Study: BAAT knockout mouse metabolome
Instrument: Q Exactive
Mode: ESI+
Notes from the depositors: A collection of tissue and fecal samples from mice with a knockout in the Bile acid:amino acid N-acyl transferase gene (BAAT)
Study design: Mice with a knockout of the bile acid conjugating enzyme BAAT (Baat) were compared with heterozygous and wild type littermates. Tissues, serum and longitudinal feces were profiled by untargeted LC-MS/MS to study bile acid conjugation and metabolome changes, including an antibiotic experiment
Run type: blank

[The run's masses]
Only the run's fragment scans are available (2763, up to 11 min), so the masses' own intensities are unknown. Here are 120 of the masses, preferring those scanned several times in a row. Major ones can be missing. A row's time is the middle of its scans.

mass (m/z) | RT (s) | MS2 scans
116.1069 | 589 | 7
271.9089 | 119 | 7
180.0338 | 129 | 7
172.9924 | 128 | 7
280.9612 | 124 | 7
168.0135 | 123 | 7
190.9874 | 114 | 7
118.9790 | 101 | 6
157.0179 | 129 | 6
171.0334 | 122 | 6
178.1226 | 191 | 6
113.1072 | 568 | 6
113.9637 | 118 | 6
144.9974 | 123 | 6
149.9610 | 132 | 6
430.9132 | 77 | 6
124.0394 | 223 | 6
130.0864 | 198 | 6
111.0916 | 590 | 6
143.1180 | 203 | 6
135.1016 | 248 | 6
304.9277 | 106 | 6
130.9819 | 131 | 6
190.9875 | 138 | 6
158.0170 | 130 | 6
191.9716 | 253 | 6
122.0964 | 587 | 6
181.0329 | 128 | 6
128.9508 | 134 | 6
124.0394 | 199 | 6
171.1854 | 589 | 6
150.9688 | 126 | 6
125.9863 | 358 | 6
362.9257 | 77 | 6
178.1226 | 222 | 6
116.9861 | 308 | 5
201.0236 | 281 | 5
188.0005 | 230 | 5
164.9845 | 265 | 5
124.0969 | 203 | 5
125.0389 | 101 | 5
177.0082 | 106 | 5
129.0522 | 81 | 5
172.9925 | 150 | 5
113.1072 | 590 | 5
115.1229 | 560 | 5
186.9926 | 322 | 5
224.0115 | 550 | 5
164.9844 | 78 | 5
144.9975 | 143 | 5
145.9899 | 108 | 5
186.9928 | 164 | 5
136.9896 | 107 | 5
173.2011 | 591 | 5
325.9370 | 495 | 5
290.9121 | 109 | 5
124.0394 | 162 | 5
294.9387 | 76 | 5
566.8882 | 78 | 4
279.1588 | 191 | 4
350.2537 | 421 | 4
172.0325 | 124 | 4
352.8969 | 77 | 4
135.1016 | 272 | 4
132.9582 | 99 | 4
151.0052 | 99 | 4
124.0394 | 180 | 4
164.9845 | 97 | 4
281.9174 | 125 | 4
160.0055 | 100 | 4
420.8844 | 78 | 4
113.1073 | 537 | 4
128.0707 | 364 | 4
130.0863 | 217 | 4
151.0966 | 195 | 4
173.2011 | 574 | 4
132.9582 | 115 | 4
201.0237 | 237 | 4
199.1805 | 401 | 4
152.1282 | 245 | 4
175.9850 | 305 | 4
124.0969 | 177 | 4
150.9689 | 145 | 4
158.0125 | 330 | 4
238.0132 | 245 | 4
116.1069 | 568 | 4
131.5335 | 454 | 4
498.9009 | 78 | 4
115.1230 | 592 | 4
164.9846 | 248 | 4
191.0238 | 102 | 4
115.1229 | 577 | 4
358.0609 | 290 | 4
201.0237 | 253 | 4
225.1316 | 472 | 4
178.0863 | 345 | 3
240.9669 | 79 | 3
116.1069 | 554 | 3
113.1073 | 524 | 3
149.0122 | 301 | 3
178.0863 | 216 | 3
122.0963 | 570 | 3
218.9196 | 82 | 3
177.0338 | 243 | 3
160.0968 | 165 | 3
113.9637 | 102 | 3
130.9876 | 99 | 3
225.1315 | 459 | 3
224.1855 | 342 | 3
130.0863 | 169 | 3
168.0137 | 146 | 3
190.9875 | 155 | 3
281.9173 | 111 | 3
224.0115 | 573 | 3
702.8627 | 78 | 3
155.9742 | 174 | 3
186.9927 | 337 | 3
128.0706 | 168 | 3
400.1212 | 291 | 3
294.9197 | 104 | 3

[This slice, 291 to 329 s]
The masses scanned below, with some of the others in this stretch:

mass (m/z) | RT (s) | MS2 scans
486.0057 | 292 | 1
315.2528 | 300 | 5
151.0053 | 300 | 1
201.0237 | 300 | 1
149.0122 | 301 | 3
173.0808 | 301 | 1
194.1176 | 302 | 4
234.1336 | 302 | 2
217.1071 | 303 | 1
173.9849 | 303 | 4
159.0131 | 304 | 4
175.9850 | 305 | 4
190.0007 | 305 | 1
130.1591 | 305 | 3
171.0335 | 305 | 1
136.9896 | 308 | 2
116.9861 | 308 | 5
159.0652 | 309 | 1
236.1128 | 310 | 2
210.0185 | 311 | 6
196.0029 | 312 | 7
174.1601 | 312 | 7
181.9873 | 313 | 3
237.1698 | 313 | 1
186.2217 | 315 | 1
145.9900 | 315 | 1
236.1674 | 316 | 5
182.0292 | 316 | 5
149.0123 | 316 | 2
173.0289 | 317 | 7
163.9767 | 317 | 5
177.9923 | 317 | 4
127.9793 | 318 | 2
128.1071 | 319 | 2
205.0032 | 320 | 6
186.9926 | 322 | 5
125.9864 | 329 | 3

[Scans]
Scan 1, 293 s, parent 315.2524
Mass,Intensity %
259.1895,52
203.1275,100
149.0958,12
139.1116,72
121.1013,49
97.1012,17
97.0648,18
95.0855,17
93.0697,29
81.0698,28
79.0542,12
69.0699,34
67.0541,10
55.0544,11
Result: [M+H]+, C18H34O4, CCCCOC(=O)CCCCCCCCC(=O)OCCCC, Dibutyl sebacate [level 2]. Class: Fatty Acyls.
Fragment ions:
  m/z 55.0544 C4H7+
  m/z 67.0541 C5H7+
  m/z 69.0699 C5H9+
  m/z 79.0542 C6H7+
  m/z 81.0698 C6H9+
  m/z 93.0697 C7H9+
  m/z 95.0855 C7H11+
  m/z 97.0648 C6H9O+
  m/z 97.1012 C7H13+
  m/z 121.1013 C9H13+
  m/z 139.1116 C9H15O+
  m/z 149.0958 C10H13O+
  m/z 203.1275 C10H19O4+
  m/z 259.1895 C14H27O4+ from *OC(=O)CCCCCCCCC(=O)OCCCC

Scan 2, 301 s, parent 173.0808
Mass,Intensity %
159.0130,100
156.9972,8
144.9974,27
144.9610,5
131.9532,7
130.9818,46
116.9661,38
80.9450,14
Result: Best ion formula, uncertain: C8H13O4+. Possibly formed in the source. Some main peaks are unassigned, so the spectrum may be mixed.

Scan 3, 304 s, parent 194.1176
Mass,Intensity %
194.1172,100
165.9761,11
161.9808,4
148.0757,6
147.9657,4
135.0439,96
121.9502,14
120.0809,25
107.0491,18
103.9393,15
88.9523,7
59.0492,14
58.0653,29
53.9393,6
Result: C11H16NO2+; most likely C11H15NO2 as [M+H]+. No structure assigned.
Fragment ions:
  m/z 58.0653 C3H8N+
  m/z 59.0492 C3H7O+
  m/z 107.0491 C7H7O+
  m/z 120.0809 C8H10N+
  m/z 135.0439 C8H7O2+
  m/z 148.0757 C9H10NO+
  m/z 194.1172 C11H16NO2+ (precursor)

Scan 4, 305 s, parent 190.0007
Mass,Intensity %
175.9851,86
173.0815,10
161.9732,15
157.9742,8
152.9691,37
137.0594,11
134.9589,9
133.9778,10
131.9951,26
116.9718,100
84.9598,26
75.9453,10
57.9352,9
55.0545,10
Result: Likely inorganic or metal-containing ion.

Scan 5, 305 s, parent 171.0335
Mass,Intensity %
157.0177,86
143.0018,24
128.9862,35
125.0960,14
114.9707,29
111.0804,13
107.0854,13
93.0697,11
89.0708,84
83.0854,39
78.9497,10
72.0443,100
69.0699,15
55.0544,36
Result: Likely calcium adduct ion: CaC6H11O3+.

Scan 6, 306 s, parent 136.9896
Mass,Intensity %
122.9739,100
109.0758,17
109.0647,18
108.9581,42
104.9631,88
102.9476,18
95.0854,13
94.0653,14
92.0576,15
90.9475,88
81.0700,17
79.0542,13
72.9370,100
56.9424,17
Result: Likely inorganic or metal-containing ion.

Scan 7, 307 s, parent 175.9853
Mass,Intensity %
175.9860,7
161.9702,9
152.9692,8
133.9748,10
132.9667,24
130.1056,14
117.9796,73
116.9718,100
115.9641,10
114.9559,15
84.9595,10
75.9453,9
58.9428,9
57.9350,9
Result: Likely inorganic or metal-containing ion.

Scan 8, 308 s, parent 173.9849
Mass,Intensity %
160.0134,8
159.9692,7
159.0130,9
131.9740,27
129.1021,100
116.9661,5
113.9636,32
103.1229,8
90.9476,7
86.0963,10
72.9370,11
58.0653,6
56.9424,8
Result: Likely iron adduct ion: FeC4H8NO3+.

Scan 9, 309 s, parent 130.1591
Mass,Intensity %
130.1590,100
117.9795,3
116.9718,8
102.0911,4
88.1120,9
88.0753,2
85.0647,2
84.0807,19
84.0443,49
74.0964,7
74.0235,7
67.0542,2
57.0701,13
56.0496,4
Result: Ion formula C8H20N+; adduct and structure open.

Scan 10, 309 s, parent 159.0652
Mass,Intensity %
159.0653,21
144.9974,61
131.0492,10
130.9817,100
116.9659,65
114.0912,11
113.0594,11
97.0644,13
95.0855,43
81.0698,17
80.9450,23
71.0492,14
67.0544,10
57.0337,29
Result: Best ion formula, uncertain: C7H11O4+. Possibly formed in the source. Some main peaks are unassigned, so the spectrum may be mixed.

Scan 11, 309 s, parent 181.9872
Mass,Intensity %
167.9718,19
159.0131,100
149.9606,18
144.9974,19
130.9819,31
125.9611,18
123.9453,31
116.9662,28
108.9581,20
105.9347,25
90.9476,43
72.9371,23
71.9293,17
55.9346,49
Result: Likely inorganic or metal-containing ion.

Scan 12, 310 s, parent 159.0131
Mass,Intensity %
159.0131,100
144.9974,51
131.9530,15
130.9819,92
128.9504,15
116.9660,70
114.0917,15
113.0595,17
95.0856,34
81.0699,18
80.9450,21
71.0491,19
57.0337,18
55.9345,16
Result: Likely inorganic or metal-containing ion.

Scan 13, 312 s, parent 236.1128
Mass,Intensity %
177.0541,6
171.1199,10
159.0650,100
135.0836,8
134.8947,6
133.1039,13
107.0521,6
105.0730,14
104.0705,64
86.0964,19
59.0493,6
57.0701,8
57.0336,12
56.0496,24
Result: Ion formula C9H18NO6+; adduct and structure open.
Fragment ions:
  m/z 57.0336 C3H5O+
  m/z 57.0701 C4H9+
  m/z 59.0493 C3H7O+
  m/z 159.0650 C7H11O4+

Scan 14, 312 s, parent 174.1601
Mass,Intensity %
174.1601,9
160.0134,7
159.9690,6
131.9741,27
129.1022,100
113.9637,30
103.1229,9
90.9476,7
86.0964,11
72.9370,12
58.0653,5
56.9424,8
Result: Ion formula C8H20N3O+; adduct and structure open. A better scan would help confirm this.
Fragment ions:
  m/z 58.0653 C3H8N+
  m/z 86.0964 C5H12N+
  m/z 103.1229 C5H15N2+
  m/z 129.1022 C6H13N2O+
  m/z 174.1601 C8H20N3O+ (precursor)
Ranked candidates for C8H19N3O [M+H]+:
  1-[3-(dimethylamino)propyl]-3-ethylurea, CCNC(=O)NCCCN(C)C, p=18%
  not listed, p=82%

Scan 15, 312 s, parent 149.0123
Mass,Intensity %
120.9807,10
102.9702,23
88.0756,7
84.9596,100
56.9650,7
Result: Likely calcium adduct ion: CaC3H9O4+.

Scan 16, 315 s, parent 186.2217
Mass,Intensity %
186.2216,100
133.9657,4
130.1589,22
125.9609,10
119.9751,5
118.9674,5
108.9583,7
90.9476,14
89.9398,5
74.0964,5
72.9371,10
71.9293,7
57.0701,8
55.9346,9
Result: Ion formula C12H28N+; adduct and structure open.

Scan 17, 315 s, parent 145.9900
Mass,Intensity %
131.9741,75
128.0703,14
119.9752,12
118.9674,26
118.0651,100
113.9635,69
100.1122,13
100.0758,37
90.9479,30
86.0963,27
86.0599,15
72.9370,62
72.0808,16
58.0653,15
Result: Likely iron adduct ion: FeC3H8NO2+.

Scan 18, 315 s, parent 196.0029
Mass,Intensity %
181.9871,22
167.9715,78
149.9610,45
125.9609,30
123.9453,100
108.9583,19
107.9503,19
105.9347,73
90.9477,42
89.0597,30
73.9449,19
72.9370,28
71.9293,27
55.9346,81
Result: Likely inorganic or metal-containing ion.

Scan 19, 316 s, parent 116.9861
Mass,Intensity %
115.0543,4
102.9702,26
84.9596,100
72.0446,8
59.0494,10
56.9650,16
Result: Likely inorganic or metal-containing ion.

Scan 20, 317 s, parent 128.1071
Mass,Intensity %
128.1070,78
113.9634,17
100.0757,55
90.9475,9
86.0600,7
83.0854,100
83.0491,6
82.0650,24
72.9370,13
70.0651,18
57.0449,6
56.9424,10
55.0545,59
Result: Tentatively N-Cyclohexylformamide, O=CNC1CCCCC1 (C7H13NO, [M+H]+).
Fragment ions:
  m/z 55.0545 C4H7+
  m/z 70.0651 C4H8N+
  m/z 82.0650 C5H8N+
  m/z 83.0491 C5H7O+
  m/z 83.0854 C6H11+
  m/z 86.0600 C4H8NO+
  m/z 100.0757 C5H10NO+
  m/z 128.1070 C7H14NO+ (precursor)
Ranked candidates for C7H13NO [M+H]+:
  N-Cyclohexylformamide, O=CNC1CCCCC1, p=54%
  not listed, p=46%

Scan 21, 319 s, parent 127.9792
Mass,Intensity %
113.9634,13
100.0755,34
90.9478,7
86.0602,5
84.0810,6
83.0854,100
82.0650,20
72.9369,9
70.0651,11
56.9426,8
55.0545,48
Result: No formula scored well. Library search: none.

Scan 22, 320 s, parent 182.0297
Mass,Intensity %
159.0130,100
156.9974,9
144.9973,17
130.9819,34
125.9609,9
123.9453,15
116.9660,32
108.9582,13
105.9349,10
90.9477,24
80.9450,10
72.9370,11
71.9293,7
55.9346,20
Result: Likely inorganic or metal-containing ion.

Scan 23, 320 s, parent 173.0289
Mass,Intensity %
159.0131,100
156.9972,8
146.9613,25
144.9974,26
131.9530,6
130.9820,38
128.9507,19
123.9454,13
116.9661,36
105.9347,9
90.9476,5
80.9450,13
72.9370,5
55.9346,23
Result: Likely inorganic or metal-containing ion.

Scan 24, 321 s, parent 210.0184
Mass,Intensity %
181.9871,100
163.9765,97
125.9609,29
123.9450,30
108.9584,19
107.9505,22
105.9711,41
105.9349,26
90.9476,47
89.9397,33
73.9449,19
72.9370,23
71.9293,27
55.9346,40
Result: Likely inorganic or metal-containing ion.

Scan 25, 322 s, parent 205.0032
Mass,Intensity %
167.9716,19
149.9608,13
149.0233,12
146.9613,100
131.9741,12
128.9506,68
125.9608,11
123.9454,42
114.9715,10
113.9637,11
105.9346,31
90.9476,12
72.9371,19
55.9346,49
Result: Likely inorganic or metal-containing ion.

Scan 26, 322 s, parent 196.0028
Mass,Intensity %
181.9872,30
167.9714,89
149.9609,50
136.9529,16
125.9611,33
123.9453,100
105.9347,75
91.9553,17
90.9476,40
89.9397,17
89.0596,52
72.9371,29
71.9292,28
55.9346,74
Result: Likely inorganic or metal-containing ion.

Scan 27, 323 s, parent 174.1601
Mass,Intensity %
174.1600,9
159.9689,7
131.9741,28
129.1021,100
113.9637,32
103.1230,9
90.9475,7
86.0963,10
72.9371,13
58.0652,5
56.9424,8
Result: Ion formula C8H20N3O+; adduct and structure open. A better scan would help confirm this.
Fragment ions:
  m/z 58.0652 C3H8N+
  m/z 86.0963 C5H12N+
  m/z 103.1230 C5H15N2+
  m/z 129.1021 C6H13N2O+
  m/z 174.1600 C8H20N3O+ (precursor)
Ranked candidates for C8H19N3O [M+H]+:
  1-[3-(dimethylamino)propyl]-3-ethylurea, CCNC(=O)NCCCN(C)C, p=18%
  not listed, p=82%

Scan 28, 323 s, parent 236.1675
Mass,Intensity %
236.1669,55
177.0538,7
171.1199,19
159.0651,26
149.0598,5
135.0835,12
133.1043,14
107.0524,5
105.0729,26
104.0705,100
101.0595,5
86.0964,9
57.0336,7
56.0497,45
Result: Ranked ion formulas (unconfirmed): C11H26NO2S+, score 0.74. The first would be C11H25NO2S as [M+H]+. Under C11H26NO2S+: assigned product ions: 171.1199 C10H19S+, 135.0835 C6H15OS+, 133.1043 C7H17S+, 107.0524 C4H11OS+, 104.0705 C4H10NO2+, 101.0595 C5H9O2+, 86.0964 C5H12N+, 57.0336 C3H5O+, 56.0497 C3H6N+. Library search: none.

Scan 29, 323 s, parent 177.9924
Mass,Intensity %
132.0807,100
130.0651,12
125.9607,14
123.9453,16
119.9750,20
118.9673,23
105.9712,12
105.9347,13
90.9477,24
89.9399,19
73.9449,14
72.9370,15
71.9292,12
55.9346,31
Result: Likely inorganic or metal-containing ion.

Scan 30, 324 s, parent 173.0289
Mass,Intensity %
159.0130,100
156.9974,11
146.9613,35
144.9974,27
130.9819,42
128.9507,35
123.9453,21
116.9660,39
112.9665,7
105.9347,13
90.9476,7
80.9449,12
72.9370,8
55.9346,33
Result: Likely inorganic or metal-containing ion. A better scan would help confirm this.

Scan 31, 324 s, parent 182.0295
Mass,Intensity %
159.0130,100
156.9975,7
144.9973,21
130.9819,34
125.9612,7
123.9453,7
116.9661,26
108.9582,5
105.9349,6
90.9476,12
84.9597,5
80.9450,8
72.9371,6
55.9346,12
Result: Likely inorganic or metal-containing ion.

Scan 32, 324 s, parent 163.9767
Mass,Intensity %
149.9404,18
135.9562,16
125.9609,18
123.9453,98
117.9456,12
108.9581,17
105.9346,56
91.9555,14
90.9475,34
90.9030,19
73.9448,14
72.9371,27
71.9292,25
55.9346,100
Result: Likely inorganic or metal-containing ion.

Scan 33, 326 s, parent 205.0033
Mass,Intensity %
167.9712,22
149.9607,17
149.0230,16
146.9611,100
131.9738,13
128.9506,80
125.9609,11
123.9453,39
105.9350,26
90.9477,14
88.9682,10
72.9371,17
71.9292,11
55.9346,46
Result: Likely inorganic or metal-containing ion.

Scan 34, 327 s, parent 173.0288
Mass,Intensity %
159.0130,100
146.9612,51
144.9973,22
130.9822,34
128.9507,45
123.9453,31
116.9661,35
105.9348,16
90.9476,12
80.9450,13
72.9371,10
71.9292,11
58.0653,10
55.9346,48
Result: Likely inorganic or metal-containing ion.

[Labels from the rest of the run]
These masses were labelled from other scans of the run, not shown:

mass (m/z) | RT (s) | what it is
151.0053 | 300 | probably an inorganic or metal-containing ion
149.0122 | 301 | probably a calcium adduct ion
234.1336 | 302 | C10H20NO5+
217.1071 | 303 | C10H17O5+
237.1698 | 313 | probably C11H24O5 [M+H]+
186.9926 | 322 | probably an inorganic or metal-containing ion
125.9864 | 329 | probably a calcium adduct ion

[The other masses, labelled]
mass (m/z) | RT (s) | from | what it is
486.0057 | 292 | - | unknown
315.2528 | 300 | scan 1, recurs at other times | putatively Dibutyl sebacate, C18H34O4 [M+H]+, usually a lab contaminant (perhaps background, or a peak's tail)
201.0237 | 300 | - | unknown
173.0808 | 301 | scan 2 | tentatively C8H13O4+ (the spectrum may be mixed)
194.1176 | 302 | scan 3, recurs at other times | probably C11H15NO2 [M+H]+ (perhaps background, or a peak's tail)
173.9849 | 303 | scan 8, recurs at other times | probably an iron adduct ion (perhaps background, or a peak's tail)
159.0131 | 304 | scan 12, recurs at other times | probably an inorganic or metal-containing ion (perhaps background, or a peak's tail)
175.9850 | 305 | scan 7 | probably an inorganic or metal-containing ion
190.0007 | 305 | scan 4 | probably an inorganic or metal-containing ion
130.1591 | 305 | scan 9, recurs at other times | probably C8H20N+ (perhaps background, or a peak's tail)
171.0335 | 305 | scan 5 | probably a calcium adduct ion
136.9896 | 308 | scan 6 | probably an inorganic or metal-containing ion
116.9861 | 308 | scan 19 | probably an inorganic or metal-containing ion
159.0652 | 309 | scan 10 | tentatively C7H11O4+ (the spectrum may be mixed)
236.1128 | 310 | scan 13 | C9H18NO6+
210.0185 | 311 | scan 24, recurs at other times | probably an inorganic or metal-containing ion (perhaps background, or a peak's tail)
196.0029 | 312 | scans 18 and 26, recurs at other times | probably an inorganic or metal-containing ion (perhaps background, or a peak's tail)
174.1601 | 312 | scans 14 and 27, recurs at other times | probably C8H20N3O+ (perhaps background, or a peak's tail)
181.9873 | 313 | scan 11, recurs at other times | probably an inorganic or metal-containing ion (perhaps background, or a peak's tail)
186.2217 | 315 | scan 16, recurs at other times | probably C12H28N+ (perhaps background, or a peak's tail)
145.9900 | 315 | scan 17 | probably an iron adduct ion
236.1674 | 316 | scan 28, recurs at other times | unknown (perhaps background, or a peak's tail)
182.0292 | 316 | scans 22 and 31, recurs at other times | probably an inorganic or metal-containing ion (perhaps background, or a peak's tail)
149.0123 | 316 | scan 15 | probably a calcium adduct ion
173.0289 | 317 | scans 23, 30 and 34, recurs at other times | probably an inorganic or metal-containing ion (perhaps background, or a peak's tail)
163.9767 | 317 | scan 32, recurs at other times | probably an inorganic or metal-containing ion (perhaps background, or a peak's tail)
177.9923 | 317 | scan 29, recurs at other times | probably an inorganic or metal-containing ion (perhaps background, or a peak's tail)
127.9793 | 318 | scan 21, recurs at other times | unknown (perhaps background, or a peak's tail)
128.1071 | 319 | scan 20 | tentatively N-Cyclohexylformamide, C7H13NO [M+H]+
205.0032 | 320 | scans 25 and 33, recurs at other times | probably an inorganic or metal-containing ion (perhaps background, or a peak's tail)